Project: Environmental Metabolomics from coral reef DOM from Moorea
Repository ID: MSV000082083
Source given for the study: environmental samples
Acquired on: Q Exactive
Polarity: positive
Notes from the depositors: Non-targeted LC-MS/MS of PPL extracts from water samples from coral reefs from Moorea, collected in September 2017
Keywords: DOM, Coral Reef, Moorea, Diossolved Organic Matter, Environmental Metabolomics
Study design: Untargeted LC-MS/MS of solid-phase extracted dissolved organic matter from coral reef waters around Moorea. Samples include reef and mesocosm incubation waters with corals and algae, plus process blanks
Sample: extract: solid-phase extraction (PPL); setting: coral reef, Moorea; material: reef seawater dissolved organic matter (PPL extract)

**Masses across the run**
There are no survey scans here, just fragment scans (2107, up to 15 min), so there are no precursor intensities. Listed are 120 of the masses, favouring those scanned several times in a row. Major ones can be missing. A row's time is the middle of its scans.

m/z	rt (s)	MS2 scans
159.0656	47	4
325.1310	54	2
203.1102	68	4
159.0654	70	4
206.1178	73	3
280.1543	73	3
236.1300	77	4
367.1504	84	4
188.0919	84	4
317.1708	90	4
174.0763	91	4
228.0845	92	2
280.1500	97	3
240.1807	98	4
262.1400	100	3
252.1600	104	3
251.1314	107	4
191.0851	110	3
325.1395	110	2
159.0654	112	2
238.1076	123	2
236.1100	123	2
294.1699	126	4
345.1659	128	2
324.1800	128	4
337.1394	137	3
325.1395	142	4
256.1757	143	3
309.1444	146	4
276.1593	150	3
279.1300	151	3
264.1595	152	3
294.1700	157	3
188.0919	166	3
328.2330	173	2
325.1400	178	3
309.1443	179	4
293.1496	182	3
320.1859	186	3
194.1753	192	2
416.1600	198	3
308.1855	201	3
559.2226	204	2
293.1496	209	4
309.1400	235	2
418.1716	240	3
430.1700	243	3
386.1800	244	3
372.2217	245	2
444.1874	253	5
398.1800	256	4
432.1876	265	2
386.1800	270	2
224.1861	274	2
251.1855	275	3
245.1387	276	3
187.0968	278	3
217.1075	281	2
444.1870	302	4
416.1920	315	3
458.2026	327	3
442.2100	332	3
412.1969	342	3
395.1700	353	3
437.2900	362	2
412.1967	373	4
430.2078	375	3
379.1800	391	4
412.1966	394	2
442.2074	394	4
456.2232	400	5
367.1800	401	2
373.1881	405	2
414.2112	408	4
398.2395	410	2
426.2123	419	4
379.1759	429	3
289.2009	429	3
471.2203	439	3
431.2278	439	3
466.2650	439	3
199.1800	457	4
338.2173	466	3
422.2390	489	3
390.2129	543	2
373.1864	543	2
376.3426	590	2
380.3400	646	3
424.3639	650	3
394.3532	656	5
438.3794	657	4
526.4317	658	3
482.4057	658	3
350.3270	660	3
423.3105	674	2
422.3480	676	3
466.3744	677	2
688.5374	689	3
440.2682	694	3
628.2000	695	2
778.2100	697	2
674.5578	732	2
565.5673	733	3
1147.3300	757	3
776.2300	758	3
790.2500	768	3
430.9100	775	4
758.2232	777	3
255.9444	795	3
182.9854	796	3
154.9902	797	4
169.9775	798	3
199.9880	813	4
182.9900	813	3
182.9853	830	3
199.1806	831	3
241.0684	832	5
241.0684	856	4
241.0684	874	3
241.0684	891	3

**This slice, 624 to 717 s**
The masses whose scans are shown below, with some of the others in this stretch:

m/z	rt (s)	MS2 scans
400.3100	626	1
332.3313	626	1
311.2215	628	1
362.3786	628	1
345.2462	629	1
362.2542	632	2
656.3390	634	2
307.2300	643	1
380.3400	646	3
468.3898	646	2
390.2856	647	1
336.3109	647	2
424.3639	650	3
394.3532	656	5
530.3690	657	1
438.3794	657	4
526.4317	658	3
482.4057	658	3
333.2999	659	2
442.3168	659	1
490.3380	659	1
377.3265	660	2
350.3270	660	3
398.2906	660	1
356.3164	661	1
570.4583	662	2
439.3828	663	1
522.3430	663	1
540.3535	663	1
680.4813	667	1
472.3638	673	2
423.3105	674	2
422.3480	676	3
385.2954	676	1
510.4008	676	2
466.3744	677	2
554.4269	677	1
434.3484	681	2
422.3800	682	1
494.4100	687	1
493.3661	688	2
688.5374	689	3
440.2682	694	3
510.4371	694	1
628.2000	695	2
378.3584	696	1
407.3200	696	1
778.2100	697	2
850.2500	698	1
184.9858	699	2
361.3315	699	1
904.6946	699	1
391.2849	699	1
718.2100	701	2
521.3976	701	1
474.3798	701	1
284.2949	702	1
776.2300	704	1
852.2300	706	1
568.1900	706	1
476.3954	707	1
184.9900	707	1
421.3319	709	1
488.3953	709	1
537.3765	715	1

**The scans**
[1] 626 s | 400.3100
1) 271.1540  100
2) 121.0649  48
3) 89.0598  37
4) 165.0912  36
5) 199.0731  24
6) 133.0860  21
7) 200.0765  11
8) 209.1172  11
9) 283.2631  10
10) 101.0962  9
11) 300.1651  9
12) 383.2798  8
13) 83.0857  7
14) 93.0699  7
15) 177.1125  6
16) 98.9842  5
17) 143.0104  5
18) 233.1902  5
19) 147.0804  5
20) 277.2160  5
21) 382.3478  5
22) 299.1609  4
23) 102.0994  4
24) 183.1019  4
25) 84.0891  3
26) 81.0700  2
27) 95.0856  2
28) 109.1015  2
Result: Low-mass fragments fit 133.0860 C6H13O3+, 121.0649 C8H9O+, 101.0962 C6H13O+, 93.0699 C7H9+, 89.0598 C4H9O2+, 83.0857 C6H11+.

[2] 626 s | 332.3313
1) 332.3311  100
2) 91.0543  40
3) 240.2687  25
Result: [M]+ of C23H42N: Benzyl-dimethyl-tetradecylammonium, CCCCCCCCCCCCCC[N+](C)(C)Cc1ccccc1, or an isomer much like it. Estimated probability 0.97. Likely class: Benzene and substituted derivatives.
Annotated peaks:
332.3311 C23H42N+ precursor
240.2687 C16H34N+
91.0543 C7H7+

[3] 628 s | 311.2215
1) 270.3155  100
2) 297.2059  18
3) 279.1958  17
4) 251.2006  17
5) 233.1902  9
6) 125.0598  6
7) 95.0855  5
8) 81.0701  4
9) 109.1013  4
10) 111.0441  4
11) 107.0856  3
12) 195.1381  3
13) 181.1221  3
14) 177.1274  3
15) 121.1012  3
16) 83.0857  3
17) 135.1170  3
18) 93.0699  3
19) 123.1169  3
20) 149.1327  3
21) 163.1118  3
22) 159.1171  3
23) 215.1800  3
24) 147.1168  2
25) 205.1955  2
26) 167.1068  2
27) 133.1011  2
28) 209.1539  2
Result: C18H31O4+; most likely C18H30O4 as [M+H]+. No structure assigned. Some main peaks are unassigned, so the spectrum may be mixed.

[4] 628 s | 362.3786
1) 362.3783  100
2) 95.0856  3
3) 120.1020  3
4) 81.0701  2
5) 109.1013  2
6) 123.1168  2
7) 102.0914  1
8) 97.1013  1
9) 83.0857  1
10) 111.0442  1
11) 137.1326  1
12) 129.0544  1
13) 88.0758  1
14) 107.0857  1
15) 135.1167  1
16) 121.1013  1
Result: Best ion formula, uncertain: C25H48N+. Estimated probability 0.77.
Annotated peaks:
362.3783 C25H48N+ precursor
137.1326 C10H17+
135.1167 C10H15+
123.1168 C9H15+
121.1013 C9H13+
109.1013 C8H13+
107.0857 C8H11+
97.1013 C7H13+
95.0856 C7H11+
83.0857 C6H11+
81.0701 C6H9+

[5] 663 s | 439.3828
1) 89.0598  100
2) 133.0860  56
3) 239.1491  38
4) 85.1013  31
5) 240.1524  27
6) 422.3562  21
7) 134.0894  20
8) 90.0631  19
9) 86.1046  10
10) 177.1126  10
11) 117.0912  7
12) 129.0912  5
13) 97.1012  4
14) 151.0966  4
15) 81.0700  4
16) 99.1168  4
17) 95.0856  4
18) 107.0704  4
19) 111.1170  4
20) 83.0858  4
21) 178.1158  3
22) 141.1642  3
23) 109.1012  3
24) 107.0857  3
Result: Losses from the precursor: NH3 to 422.3562. Low-mass fragments fit 133.0860 C6H13O3+, 129.0912 C7H13O2+, 117.0912 C6H13O2+, 89.0598 C4H9O2+, 85.1013 C6H13+.

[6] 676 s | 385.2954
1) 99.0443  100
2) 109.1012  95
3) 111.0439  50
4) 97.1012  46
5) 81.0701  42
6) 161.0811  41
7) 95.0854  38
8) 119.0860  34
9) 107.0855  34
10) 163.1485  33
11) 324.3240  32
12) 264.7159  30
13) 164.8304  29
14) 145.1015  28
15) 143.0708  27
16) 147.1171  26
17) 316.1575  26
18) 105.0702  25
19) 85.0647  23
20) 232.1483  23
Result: Best ion formula, uncertain: C22H41O5+. Another ion of the same compound would help confirm this. Estimated probability 0.61.
Annotated peaks:
163.1485 C12H19+
161.0811 C7H13O4+
147.1171 C11H15+
145.1015 C11H13+
143.0708 C7H11O3+
119.0860 C9H11+
111.0439 C6H7O2+
109.1012 C8H13+
107.0855 C8H11+
105.0702 C8H9+
99.0443 C5H7O2+
97.1012 C7H13+
95.0854 C7H11+
85.0647 C5H9O+
81.0701 C6H9+

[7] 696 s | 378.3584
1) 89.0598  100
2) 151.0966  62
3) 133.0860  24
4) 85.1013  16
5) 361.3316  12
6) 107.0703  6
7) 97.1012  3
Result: [M+NH4]+ of C21H44O4; a weak lead is 2-[2-(2-pentadecoxyethoxy)ethoxy]ethanol, CCCCCCCCCCCCCCCOCCOCCOCCO or something close to it. Estimated probability 0.66. Likely class: Organooxygen compounds.
Annotated peaks:
361.3316 C21H45O4+
151.0966 C6H15O4+
107.0703 C4H11O3+
85.1013 C6H13+

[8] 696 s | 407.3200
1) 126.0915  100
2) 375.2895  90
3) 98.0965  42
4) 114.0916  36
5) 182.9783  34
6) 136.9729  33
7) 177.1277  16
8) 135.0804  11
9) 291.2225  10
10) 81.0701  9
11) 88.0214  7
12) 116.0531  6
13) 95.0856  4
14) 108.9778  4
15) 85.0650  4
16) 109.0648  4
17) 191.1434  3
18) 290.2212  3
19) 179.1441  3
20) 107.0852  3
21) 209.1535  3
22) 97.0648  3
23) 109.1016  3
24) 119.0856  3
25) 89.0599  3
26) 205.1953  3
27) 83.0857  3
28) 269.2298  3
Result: Low-mass fragments fit 135.0804 C9H11O+, 126.0915 C7H12NO+, 114.0916 C6H12NO+, 98.0965 C6H12N+, 81.0701 C6H9+.

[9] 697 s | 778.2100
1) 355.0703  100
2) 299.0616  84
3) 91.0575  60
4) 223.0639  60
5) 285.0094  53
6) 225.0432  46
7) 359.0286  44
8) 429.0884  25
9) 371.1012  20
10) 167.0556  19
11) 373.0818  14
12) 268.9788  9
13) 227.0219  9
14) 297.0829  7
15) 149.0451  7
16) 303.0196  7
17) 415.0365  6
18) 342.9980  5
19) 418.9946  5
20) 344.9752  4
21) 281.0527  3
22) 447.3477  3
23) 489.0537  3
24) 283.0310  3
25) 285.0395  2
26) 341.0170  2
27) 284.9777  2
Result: Likely siloxane background ion. Estimated probability 0.95.

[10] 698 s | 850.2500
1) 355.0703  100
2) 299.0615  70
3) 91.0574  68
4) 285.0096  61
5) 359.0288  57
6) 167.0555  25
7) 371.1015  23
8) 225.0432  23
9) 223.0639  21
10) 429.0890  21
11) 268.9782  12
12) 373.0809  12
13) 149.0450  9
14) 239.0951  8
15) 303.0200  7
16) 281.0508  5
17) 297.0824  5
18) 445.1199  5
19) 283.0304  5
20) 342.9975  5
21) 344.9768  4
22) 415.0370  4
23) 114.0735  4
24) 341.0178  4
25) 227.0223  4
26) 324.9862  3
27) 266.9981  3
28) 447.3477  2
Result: Likely siloxane background ion. Estimated probability 0.95.

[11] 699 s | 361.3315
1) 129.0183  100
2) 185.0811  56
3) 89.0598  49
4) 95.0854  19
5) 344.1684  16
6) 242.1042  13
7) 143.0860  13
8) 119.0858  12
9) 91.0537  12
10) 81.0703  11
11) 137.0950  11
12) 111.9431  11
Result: Elutes with scan 7, and the two masses fit one molecule, C21H44O4, as [M+NH4]+ there and [M+H]+ here. So this ion is probably C21H45O4+.

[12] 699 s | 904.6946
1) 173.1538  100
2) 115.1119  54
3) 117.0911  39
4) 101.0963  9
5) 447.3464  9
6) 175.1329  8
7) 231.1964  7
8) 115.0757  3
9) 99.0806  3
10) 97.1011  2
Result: Best ion formula, uncertain: C46H98NO15+. Estimated probability 0.66. Likely class: Organooxygen compounds.
Annotated peaks:
447.3464 C28H47O4+
231.1964 C13H27O3+
175.1329 C9H19O3+
173.1538 C10H21O2+
117.0911 C6H13O2+
115.1119 C7H15O+
101.0963 C6H13O+
Chance of each structure for C46H94O15 [M+NH4]+:
CCCCOCC(C)OCC(C)OCC(C)OCC(C)OCC(C)OCC(C)OCC(C)OCC(C)OCC(C)OCC(C)OCC(C)OCC(C)OCC(C)OCC(C)O: 0.43
CCCCOC(C)COC(C)COC(C)COC(C)COC(C)COC(C)COC(C)COC(C)COC(C)COC(C)COC(C)COC(C)COC(C)COC(C)CO: 0.09
other: 0.48

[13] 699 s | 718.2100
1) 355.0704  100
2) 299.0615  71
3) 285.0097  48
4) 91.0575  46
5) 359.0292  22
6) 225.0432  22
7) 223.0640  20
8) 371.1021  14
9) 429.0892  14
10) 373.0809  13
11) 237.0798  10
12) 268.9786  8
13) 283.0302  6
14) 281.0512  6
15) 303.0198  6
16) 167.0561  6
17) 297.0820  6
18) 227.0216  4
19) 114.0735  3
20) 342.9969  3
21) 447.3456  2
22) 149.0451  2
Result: Likely siloxane background ion. Estimated probability 0.95.

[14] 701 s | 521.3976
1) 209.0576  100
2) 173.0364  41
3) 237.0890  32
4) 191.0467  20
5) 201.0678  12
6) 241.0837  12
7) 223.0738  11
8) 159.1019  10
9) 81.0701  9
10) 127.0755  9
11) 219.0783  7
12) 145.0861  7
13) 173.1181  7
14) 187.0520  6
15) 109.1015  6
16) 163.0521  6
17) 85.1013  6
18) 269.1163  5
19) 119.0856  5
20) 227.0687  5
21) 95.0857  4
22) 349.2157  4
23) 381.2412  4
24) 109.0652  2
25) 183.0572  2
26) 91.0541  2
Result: Low-mass fragments fit 173.1181 C9H17O3+, 159.1019 C8H15O3+, 145.0861 C7H13O3+, 127.0755 C7H11O2+, 109.1015 C8H13+, 85.1013 C6H13+, 81.0701 C6H9+. Formula candidates: C28H58O6P+, score 0.46.

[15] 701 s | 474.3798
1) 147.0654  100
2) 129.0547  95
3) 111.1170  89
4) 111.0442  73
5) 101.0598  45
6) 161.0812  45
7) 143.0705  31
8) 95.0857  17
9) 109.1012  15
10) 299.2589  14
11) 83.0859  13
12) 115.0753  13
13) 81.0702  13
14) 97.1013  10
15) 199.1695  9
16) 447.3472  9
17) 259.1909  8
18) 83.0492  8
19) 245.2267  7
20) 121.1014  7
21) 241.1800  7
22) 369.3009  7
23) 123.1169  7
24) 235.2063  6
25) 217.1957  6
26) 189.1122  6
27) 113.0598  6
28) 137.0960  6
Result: Best ion formula, uncertain: C26H52NO6+. Estimated probability 0.51.
Annotated peaks:
369.3009 C22H41O4+
299.2589 C18H35O3+
259.1909 C14H27O4+
245.2267 C18H29+
241.1800 C14H25O3+
235.2063 C16H27O+
217.1957 C16H25+
199.1695 C12H23O2+
189.1122 C9H17O4+
161.0812 C7H13O4+
147.0654 C6H11O4+
143.0705 C7H11O3+
137.0960 C9H13O+
129.0547 C6H9O3+
123.1169 C9H15+
121.1014 C9H13+
115.0753 C6H11O2+
113.0598 C6H9O2+
111.1170 C8H15+
111.0442 C6H7O2+
109.1012 C8H13+
101.0598 C5H9O2+
97.1013 C7H13+
95.0857 C7H11+
83.0859 C6H11+
83.0492 C5H7O+
81.0702 C6H9+

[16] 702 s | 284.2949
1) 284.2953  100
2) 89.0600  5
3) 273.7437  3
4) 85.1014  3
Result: Best ion formula, uncertain: C18H38NO+.

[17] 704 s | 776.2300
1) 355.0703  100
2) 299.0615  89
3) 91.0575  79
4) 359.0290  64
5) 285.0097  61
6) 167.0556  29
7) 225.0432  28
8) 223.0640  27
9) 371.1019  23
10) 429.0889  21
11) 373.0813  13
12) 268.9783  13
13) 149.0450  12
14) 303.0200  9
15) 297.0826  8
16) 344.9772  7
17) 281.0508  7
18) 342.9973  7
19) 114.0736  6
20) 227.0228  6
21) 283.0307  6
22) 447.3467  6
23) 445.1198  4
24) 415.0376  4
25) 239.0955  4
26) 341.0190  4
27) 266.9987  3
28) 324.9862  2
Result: Likely siloxane background ion. Estimated probability 0.95.

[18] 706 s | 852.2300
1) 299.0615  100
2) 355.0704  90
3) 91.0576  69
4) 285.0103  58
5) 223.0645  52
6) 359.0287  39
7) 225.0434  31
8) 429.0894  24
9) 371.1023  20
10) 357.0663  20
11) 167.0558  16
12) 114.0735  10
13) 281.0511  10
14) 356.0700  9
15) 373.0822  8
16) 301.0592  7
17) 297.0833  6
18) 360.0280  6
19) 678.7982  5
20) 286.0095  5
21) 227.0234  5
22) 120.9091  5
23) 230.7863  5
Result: Likely siloxane background ion. Estimated probability 0.95.

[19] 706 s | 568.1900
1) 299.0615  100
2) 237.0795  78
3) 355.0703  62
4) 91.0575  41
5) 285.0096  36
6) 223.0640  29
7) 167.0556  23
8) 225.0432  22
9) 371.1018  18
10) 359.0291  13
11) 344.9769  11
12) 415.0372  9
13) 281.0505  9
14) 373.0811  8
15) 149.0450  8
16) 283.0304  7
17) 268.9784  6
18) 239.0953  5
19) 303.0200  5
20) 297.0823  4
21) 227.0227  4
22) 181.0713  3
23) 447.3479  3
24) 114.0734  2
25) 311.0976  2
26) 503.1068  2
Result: Likely siloxane background ion. Estimated probability 0.95.

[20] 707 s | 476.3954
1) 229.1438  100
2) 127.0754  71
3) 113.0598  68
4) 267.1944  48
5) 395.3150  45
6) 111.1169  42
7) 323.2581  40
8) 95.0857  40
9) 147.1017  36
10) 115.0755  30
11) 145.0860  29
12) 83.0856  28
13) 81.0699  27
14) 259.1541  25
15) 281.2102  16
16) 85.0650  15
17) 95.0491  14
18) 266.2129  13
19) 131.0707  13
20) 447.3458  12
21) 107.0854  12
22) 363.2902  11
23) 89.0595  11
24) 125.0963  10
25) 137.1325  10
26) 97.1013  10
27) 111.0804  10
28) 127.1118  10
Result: C26H54NO6+; most likely C26H50O6 as [M+NH4]+. No structure assigned. A better scan would help confirm this. Estimated probability 0.90.
Annotated peaks:
395.3150 C24H43O4+
363.2902 C23H39O3+
259.1541 C13H23O5+
229.1438 C12H21O4+
147.1017 C7H15O3+
145.0860 C7H13O3+
137.1325 C10H17+
131.0707 C6H11O3+
127.1118 C8H15O+
127.0754 C7H11O2+
125.0963 C8H13O+
115.0755 C6H11O2+
113.0598 C6H9O2+
111.1169 C8H15+
111.0804 C7H11O+
107.0854 C8H11+
97.1013 C7H13+
95.0857 C7H11+
95.0491 C6H7O+
85.0650 C5H9O+
83.0856 C6H11+
81.0699 C6H9+

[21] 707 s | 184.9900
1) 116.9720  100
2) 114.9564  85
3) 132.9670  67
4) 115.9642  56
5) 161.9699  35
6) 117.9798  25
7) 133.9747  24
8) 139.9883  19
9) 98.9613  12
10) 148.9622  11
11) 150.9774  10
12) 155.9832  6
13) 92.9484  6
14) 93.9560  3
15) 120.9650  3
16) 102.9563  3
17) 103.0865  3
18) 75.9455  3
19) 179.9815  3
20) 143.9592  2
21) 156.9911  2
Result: Likely inorganic or metal-containing ion. Estimated probability 0.80.

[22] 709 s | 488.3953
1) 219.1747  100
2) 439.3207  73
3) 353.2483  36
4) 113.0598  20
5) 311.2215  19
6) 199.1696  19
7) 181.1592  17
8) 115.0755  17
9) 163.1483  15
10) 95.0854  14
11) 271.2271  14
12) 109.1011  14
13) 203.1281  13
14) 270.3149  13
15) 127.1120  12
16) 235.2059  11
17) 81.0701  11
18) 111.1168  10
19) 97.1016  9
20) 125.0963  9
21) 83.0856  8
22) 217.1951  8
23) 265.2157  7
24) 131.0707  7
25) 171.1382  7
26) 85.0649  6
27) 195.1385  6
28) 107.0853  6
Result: C27H54NO6+; most likely C27H50O6 as [M+NH4]+. No structure assigned. A better scan would help confirm this. Estimated probability 0.79.
Annotated peaks:
271.2271 C16H31O3+
270.3149 C18H40N+
265.2157 C17H29O2+
235.2059 C16H27O+
219.1747 C15H23O+
217.1951 C16H25+
203.1281 C10H19O4+
199.1696 C12H23O2+
195.1385 C12H19O2+
181.1592 C12H21O+
171.1382 C10H19O2+
163.1483 C12H19+
131.0707 C6H11O3+
127.1120 C8H15O+
125.0963 C8H13O+
115.0755 C6H11O2+
113.0598 C6H9O2+
111.1168 C8H15+
109.1011 C8H13+
107.0853 C8H11+
97.1016 C7H13+
95.0854 C7H11+
85.0649 C5H9O+
83.0856 C6H11+
81.0701 C6H9+

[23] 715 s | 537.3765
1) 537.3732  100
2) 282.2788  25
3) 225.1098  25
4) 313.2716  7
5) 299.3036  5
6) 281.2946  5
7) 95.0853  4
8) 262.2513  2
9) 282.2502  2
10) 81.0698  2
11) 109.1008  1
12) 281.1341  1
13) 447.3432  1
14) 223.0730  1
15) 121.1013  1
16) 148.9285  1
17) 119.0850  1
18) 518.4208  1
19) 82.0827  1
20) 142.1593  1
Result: Low-mass fragments fit 109.1008 C8H13+, 95.0853 C7H11+, 81.0698 C6H9+.

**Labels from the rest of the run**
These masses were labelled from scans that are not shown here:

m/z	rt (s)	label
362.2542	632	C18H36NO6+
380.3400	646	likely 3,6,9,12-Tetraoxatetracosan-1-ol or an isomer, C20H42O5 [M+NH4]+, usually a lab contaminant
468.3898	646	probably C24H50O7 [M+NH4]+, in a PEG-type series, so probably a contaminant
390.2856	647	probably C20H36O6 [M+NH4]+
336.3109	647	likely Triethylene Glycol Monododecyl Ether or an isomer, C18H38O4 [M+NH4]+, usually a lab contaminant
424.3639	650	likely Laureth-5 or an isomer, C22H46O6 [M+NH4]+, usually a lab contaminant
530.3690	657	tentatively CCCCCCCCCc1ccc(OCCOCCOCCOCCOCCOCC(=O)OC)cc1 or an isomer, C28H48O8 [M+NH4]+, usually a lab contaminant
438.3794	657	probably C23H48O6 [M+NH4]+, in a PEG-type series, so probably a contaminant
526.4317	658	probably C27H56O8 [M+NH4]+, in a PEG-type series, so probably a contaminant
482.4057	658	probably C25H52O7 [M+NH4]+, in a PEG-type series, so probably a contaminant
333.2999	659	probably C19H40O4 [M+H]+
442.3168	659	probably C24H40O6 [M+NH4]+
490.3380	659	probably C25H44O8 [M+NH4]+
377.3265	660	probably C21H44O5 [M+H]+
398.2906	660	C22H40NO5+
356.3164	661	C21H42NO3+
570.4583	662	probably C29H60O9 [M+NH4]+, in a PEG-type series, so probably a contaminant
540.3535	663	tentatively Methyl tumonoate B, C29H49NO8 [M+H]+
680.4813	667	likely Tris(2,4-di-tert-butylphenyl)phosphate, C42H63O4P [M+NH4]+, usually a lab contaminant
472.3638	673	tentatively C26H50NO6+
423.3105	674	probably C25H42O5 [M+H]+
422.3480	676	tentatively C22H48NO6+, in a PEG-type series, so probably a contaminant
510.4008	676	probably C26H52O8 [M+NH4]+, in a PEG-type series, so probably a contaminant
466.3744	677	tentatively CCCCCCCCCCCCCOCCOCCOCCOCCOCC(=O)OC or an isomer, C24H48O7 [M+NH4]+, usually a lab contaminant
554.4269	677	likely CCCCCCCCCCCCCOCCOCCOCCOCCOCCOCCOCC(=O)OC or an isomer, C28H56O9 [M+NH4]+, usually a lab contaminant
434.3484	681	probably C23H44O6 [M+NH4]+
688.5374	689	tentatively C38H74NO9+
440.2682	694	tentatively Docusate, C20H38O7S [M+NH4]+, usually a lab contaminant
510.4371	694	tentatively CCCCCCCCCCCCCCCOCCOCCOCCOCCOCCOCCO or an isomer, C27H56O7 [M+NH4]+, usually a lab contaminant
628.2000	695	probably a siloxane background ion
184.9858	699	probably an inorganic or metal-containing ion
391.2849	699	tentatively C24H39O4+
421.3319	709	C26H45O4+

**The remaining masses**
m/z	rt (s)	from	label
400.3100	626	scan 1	unknown
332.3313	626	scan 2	Benzyl-dimethyl-tetradecylammonium or an isomer, C23H42N [M]+, usually a lab contaminant
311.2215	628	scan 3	probably C18H30O4 [M+H]+ (the spectrum may be mixed)
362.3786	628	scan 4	tentatively C25H48N+
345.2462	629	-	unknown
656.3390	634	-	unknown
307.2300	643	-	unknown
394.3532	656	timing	probably [M+NH4]+ of the molecule that gives 377.3265 (C21H44O5)
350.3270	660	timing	probably [M+NH4]+ of the molecule that gives 333.2999 (C19H40O4)
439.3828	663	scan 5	unknown
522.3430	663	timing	probably [M+H-H2O]+ of the molecule that gives 540.3535 (tentatively Methyl tumonoate B)
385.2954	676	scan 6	tentatively C22H41O5+
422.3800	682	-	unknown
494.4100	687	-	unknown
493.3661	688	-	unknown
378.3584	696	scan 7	tentatively 2-[2-(2-pentadecoxyethoxy)ethoxy]ethanol or an isomer, C21H44O4 [M+NH4]+, usually a lab contaminant
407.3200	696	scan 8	unknown
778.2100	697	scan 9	probably a siloxane background ion
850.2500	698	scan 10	probably a siloxane background ion
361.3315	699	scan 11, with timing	probably [M+H]+ of the molecule that gives 378.3584 (tentatively 2-[2-(2-pentadecoxyethoxy)ethoxy]ethanol or an isomer), usually a lab contaminant
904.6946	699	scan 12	tentatively C46H98NO15+
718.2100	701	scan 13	probably a siloxane background ion
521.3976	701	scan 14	unknown
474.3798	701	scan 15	tentatively C26H52NO6+
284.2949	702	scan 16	tentatively C18H38NO+
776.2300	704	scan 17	probably a siloxane background ion
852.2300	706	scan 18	probably a siloxane background ion
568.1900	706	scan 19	probably a siloxane background ion
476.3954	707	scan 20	probably C26H50O6 [M+NH4]+
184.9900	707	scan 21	probably an inorganic or metal-containing ion
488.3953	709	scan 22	probably C27H50O6 [M+NH4]+
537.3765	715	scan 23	unknown

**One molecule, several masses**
- At 659 s, 2 masses probably come from one molecule, C19H40O4: 333.2999 [M+H]+ and 350.3270 [M+NH4]+.
- At 660 s, 2 masses probably come from one molecule, C21H44O5: 377.3265 [M+H]+ and 394.3532 [M+NH4]+.
- At 663 s, 2 masses probably come from one molecule, tentatively Methyl tumonoate B (C29H49NO8): 540.3535 [M+H]+ and 522.3430 [M+H-H2O]+.
- At 696 s, 2 masses probably come from one molecule, tentatively 2-[2-(2-pentadecoxyethoxy)ethoxy]ethanol or an isomer (C21H44O4), usually a lab contaminant: 378.3584 [M+NH4]+ and 361.3315 [M+H]+.